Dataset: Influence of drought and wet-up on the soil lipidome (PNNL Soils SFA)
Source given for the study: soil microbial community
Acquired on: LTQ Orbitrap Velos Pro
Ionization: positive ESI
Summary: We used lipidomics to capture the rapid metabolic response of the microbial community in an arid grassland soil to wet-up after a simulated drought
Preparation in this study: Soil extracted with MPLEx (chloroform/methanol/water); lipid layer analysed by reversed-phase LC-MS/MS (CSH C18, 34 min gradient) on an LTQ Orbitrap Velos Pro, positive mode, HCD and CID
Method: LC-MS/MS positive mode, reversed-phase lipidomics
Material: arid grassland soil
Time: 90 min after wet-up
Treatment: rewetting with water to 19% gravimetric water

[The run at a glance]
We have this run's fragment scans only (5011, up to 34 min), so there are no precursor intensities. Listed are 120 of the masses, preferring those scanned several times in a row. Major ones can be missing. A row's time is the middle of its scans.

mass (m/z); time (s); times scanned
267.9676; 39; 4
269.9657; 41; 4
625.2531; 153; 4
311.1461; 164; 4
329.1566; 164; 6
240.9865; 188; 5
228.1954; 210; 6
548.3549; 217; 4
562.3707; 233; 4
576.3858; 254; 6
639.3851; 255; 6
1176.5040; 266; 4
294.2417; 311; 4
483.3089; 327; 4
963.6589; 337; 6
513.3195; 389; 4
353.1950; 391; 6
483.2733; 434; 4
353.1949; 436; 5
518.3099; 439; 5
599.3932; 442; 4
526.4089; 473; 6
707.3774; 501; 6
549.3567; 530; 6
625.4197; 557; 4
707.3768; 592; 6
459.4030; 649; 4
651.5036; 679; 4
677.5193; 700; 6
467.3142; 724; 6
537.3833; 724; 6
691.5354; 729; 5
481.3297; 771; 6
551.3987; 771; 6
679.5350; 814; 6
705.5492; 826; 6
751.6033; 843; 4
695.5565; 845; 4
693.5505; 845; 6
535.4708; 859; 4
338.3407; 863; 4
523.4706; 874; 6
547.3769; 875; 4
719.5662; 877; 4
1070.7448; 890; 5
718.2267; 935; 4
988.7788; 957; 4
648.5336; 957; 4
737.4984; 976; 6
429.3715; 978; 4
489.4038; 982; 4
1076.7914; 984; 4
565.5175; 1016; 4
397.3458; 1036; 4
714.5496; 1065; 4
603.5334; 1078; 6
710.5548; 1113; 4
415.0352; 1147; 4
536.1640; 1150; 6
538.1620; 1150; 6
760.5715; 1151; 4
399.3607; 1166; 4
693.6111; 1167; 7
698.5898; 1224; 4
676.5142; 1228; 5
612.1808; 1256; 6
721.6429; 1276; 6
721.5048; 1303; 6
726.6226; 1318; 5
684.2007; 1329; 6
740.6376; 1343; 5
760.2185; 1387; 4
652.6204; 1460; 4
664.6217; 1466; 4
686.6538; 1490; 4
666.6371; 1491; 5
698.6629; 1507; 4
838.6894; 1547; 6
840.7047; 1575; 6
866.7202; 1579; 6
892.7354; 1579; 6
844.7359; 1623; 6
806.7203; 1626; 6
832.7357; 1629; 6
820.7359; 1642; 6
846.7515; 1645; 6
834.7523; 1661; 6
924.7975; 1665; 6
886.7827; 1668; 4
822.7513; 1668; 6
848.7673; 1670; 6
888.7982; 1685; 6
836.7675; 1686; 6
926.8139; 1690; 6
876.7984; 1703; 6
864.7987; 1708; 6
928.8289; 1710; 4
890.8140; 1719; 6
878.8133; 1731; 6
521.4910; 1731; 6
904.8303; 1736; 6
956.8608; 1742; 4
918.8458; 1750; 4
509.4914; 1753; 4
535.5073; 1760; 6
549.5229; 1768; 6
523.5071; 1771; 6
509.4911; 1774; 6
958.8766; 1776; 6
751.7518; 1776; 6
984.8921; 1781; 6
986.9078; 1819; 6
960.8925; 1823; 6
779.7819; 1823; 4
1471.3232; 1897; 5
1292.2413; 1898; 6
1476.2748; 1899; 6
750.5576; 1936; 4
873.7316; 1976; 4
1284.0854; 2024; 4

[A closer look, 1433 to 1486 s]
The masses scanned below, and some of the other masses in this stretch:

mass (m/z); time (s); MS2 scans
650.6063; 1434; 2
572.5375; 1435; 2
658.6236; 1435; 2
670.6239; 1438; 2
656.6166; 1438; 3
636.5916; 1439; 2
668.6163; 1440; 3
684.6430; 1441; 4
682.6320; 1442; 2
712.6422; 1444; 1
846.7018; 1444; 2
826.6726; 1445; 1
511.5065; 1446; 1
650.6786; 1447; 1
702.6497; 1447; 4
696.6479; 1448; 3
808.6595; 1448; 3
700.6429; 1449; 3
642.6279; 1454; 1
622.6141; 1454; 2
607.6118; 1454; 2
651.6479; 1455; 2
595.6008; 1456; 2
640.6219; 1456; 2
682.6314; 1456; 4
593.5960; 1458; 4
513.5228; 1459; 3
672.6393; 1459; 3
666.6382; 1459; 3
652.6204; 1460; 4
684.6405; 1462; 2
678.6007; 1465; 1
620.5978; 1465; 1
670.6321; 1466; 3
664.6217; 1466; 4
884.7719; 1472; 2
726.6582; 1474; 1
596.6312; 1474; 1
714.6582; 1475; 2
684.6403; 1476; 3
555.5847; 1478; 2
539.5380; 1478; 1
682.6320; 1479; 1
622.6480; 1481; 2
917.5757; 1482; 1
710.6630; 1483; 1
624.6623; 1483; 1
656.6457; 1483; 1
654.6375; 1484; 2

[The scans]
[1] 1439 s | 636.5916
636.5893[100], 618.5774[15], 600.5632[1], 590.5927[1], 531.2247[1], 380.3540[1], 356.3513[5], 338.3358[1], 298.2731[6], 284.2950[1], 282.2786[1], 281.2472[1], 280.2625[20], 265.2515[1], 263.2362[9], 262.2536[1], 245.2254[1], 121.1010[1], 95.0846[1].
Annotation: Probably Cer 40:2;O3, C40H77NO4, as [M+H]+.
Annotated peaks: 636.5893 C40H78NO4+ (precursor); 356.3513 C22H46NO2+; 298.2731 C18H36NO2+; 281.2472 C18H33O2+; 280.2625 C18H34NO+; 263.2362 C18H31O+; 245.2254 C18H29+

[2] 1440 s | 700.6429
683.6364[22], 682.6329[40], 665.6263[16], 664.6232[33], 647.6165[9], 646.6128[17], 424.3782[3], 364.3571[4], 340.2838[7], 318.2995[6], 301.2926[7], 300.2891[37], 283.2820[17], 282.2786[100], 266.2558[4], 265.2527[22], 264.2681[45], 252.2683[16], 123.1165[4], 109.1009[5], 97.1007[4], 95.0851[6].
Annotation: Ion C42H86NO6+, likely [M+H]+ of C42H85NO6; structure open.
Annotated peaks: 682.6329 C42H84NO5+ (H2O lost); 664.6232 C42H82NO4+ (2 H2O lost); 646.6128 C42H80NO3+ (3 H2O lost); 364.3571 C24H46NO+; 340.2838 C20H38NO3+; 318.2995 C18H40NO3+; 300.2891 C18H38NO2+; 282.2786 C18H36NO+; 265.2527 C18H33O+; 264.2681 C18H34N+; 252.2683 C17H34N+; 109.1009 C8H13+; 95.0851 C7H11+

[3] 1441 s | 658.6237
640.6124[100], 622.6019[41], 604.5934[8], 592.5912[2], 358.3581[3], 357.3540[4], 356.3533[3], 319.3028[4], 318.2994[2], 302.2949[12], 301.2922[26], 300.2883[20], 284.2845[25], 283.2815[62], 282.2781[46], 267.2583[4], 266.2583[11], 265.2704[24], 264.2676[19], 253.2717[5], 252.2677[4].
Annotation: Best ion formula, uncertain: C40H82NO5+. The selected precursor is its M+2 isotope peak.

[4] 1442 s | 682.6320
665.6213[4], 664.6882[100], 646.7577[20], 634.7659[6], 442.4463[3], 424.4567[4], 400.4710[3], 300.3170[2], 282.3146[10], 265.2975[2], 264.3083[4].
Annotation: Composition C42H84NO5+; not identified further. A better scan would help confirm this. Some main peaks are unassigned, so the spectrum may be mixed.

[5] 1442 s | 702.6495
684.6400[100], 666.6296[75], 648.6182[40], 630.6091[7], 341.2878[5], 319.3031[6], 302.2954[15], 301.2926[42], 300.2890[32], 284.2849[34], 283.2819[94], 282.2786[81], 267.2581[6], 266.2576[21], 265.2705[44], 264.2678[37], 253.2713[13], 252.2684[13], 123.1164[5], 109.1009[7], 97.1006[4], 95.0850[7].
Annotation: Best ion formula, uncertain: C42H86NO6+. The selected precursor is its M+2 isotope peak.

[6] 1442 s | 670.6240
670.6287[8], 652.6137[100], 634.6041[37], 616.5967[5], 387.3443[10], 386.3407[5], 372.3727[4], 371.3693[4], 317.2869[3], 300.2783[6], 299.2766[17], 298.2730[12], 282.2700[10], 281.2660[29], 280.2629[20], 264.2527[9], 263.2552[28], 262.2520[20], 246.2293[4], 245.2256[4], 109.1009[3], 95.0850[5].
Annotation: Precursor loses H2O to 652.6137, 2 H2O to 634.6041. Formula candidates: C41H85NO3P+, score 0.48. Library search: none.

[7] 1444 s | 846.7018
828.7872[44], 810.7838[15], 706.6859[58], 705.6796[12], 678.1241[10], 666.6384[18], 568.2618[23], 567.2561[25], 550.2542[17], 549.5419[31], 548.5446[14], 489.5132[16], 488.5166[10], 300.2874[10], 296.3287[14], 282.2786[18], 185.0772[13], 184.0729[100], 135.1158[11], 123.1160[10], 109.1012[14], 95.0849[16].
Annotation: Precursor loses C6H12O6 to 666.6384. Small ions: 135.1158 C10H15+, 123.1160 C9H15+, 109.1012 C8H13+, 95.0849 C7H11+. No confident formula. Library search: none.

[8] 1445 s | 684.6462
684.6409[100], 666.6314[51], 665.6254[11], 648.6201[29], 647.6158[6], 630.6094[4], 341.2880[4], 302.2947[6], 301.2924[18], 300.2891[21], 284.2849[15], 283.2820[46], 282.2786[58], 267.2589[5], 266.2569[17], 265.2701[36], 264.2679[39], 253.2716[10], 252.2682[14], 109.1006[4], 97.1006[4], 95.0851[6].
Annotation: Small ions: 109.1006 C8H13+, 97.1006 C7H13+, 95.0851 C7H11+. No confident formula. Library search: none.

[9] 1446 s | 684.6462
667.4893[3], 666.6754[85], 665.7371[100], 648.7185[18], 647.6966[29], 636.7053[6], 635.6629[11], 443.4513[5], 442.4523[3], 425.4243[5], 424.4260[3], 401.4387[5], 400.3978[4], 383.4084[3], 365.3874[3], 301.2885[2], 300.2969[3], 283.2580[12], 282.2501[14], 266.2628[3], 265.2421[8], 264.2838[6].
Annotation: Best ion formula, uncertain: C42H86NO5+. A better scan would help confirm this. Some main peaks are unassigned, so the spectrum may be mixed.

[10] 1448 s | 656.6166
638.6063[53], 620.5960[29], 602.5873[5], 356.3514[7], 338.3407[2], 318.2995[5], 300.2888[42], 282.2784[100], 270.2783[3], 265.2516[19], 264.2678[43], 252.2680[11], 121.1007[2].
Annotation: Tentatively the lipid Cer 40:0;O4 (C40H81NO5, [M+H]+).
Annotated peaks: 638.6063 C40H80NO4+ (H2O lost); 620.5960 C40H78NO3+ (2 H2O lost); 602.5873 C40H76NO2+ (3 H2O lost); 356.3514 C22H46NO2+; 318.2995 C18H40NO3+; 300.2888 C18H38NO2+; 282.2784 C18H36NO+; 265.2516 C18H33O+; 264.2678 C18H34N+; 252.2680 C17H34N+

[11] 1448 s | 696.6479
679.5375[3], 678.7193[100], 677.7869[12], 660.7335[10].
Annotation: Best ion formula, uncertain: C43H86NO5+. Some main peaks are unassigned, so the spectrum may be mixed.

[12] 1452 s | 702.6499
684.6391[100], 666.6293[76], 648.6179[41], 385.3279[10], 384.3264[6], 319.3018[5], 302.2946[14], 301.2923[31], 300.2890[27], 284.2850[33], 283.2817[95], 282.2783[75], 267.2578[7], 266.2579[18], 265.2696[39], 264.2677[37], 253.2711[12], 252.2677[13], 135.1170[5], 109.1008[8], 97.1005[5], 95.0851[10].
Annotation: Best ion formula, uncertain: C42H86NO6+. The selected precursor is its M+2 isotope peak.

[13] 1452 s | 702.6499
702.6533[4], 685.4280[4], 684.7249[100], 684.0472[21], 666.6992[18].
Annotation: Composition C42H86NO6+; not identified further. The selected precursor is its M+2 isotope peak.

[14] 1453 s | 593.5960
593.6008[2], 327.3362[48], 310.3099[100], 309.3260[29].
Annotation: Likely CCCCCCCCCCCCCCCCCC(=O)NCCNC(=O)CCCCCCCCCCCCCCCCC or a close isomer (C38H76N2O2, [M+H]+).
Annotated peaks: 593.6008 C38H77N2O2+ (precursor); 327.3362 C20H43N2O+; 310.3099 C20H40NO+; 309.3260 C20H41N2+

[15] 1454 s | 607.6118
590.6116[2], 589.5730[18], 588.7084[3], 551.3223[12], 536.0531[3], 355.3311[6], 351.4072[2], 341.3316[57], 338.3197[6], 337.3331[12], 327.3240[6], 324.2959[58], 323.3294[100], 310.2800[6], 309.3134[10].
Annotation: Composition C39H79N2O2+; not identified further. A better scan would help confirm this.

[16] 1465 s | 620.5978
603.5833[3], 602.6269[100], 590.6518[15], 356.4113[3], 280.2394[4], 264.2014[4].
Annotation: Reads as inorganic or metal-containing ion.

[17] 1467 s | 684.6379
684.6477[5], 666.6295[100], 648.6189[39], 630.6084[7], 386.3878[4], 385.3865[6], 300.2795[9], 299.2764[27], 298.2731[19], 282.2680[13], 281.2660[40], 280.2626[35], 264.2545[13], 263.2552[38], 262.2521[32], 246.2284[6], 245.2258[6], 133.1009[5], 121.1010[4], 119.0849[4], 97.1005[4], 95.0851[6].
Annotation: Best ion formula, uncertain: C42H84NO5+. The selected precursor is its M+2 isotope peak.

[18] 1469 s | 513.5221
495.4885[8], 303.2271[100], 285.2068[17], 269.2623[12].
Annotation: Composition C33H69O3+; not identified further. A better scan would help confirm this. Some main peaks are unassigned, so the spectrum may be mixed.

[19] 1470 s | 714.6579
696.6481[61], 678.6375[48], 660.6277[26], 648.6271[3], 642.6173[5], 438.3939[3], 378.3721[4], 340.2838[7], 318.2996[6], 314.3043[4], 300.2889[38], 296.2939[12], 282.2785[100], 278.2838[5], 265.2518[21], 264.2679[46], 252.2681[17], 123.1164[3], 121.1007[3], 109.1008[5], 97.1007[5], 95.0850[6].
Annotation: Tentatively the lipid Cer 43:0;O5 (C43H87NO6, [M+H]+).
Annotated peaks: 696.6481 C43H86NO5+ (H2O lost); 678.6375 C43H84NO4+ (2 H2O lost); 660.6277 C43H82NO3+ (3 H2O lost); 642.6173 C43H80NO2+; 378.3721 C25H48NO+; 340.2838 C20H38NO3+; 318.2996 C18H40NO3+; 314.3043 C19H40NO2+; 300.2889 C18H38NO2+; 296.2939 C19H38NO+; 282.2785 C18H36NO+; 278.2838 C19H36N+; 265.2518 C18H33O+; 264.2679 C18H34N+; 252.2681 C17H34N+; 109.1008 C8H13+; 97.1007 C7H13+; 95.0850 C7H11+

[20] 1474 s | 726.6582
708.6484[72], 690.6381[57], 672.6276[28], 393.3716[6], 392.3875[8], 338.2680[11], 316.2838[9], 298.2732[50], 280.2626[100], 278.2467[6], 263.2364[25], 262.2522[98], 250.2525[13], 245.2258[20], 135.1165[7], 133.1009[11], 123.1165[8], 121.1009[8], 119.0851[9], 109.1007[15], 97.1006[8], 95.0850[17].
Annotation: Tentatively the lipid Cer 44:1;O5 (C44H87NO6, [M+H]+).
Annotated peaks: 708.6484 C44H86NO5+ (H2O lost); 690.6381 C44H84NO4+ (2 H2O lost); 672.6276 C44H82NO3+ (3 H2O lost); 393.3716 C26H49O2+; 392.3875 C26H50NO+; 338.2680 C20H36NO3+; 316.2838 C18H38NO3+; 298.2732 C18H36NO2+; 280.2626 C18H34NO+; 278.2467 C18H32NO+; 263.2364 C18H31O+; 262.2522 C18H32N+; 250.2525 C17H32N+; 245.2258 C18H29+; 135.1165 C10H15+; 133.1009 C10H13+; 123.1165 C9H15+; 121.1009 C9H13+; 119.0851 C9H11+; 109.1007 C8H13+; 97.1006 C7H13+; 95.0850 C7H11+

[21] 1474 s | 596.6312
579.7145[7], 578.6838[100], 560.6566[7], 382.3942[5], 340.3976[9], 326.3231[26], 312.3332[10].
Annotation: Reads as inorganic or metal-containing ion. A better scan would help confirm this.

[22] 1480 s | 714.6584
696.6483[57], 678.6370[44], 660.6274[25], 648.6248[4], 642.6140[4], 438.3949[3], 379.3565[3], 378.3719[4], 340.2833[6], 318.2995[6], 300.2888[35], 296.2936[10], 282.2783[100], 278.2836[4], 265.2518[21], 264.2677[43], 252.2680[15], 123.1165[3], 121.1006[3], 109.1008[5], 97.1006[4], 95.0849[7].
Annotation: Tentatively the lipid Cer 43:0;O5 (C43H87NO6, [M+H]+).
Annotated peaks: 696.6483 C43H86NO5+ (H2O lost); 678.6370 C43H84NO4+ (2 H2O lost); 660.6274 C43H82NO3+ (3 H2O lost); 340.2833 C20H38NO3+; 318.2995 C18H40NO3+; 300.2888 C18H38NO2+; 296.2936 C19H38NO+; 282.2783 C18H36NO+; 278.2836 C19H36N+; 265.2518 C18H33O+; 264.2677 C18H34N+; 252.2680 C17H34N+; 109.1008 C8H13+; 95.0849 C7H11+

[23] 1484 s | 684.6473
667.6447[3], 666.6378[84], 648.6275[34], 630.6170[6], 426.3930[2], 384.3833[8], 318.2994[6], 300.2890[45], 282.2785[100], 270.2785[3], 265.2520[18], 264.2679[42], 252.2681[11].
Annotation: Tentatively the lipid Cer 42:0;O4 (C42H85NO5, [M+H]+).
Annotated peaks: 666.6378 C42H84NO4+ (H2O lost); 648.6275 C42H82NO3+ (2 H2O lost); 630.6170 C42H80NO2+ (3 H2O lost); 384.3833 C24H50NO2+; 318.2994 C18H40NO3+; 300.2890 C18H38NO2+; 282.2785 C18H36NO+; 265.2520 C18H33O+; 264.2679 C18H34N+; 252.2681 C17H34N+

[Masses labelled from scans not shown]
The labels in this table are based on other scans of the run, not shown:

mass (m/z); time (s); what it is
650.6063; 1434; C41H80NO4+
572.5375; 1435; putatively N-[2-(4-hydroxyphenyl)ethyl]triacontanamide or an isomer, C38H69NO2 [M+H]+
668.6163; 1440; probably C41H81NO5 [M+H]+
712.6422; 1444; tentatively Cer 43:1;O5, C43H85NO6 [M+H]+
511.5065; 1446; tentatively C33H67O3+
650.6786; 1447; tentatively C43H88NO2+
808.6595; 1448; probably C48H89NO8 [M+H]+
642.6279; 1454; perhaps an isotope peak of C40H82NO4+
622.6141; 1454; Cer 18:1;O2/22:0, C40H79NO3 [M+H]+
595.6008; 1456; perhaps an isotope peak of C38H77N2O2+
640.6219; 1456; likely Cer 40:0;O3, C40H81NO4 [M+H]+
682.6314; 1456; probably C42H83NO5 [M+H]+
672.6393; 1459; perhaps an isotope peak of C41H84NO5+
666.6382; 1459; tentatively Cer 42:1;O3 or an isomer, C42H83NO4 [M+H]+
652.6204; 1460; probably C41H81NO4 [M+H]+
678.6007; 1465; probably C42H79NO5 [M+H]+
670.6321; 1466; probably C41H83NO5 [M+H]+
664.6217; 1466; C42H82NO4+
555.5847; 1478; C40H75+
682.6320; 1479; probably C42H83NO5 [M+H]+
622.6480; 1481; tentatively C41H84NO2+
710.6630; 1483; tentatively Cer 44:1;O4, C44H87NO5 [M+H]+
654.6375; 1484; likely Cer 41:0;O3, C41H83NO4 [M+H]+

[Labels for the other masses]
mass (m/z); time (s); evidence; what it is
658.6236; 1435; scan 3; perhaps an isotope peak of C40H82NO5+
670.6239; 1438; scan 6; no label
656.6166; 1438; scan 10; tentatively Cer 40:0;O4, C40H81NO5 [M+H]+
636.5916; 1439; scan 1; likely Cer 40:2;O3, C40H77NO4 [M+H]+
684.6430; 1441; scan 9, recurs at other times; tentatively C42H86NO5+ (the spectrum may be mixed) (perhaps background, or a peak's tail)
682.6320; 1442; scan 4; probably C42H84NO5+ (the spectrum may be mixed)
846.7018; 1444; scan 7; no label
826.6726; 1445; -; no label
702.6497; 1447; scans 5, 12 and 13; perhaps an isotope peak of C42H86NO6+
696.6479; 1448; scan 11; tentatively C43H86NO5+ (the spectrum may be mixed)
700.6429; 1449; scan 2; probably C42H85NO6 [M+H]+
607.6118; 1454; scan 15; probably C39H79N2O2+
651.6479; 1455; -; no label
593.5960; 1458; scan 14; likely CCCCCCCCCCCCCCCCCC(=O)NCCNC(=O)CCCCCCCCCCCCCCCCC or an isomer, C38H76N2O2 [M+H]+, usually a lab contaminant
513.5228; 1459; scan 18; probably C33H69O3+ (the spectrum may be mixed)
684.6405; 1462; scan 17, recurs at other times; perhaps an isotope peak of C42H84NO5+ (perhaps background, or a peak's tail)
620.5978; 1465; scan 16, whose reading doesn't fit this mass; no label
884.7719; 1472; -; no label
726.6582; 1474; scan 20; tentatively Cer 44:1;O5, C44H87NO6 [M+H]+
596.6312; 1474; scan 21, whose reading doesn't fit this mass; no label
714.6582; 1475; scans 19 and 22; tentatively Cer 43:0;O5, C43H87NO6 [M+H]+
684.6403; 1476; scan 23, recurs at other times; tentatively Cer 42:0;O4, C42H85NO5 [M+H]+ (perhaps background, or a peak's tail)
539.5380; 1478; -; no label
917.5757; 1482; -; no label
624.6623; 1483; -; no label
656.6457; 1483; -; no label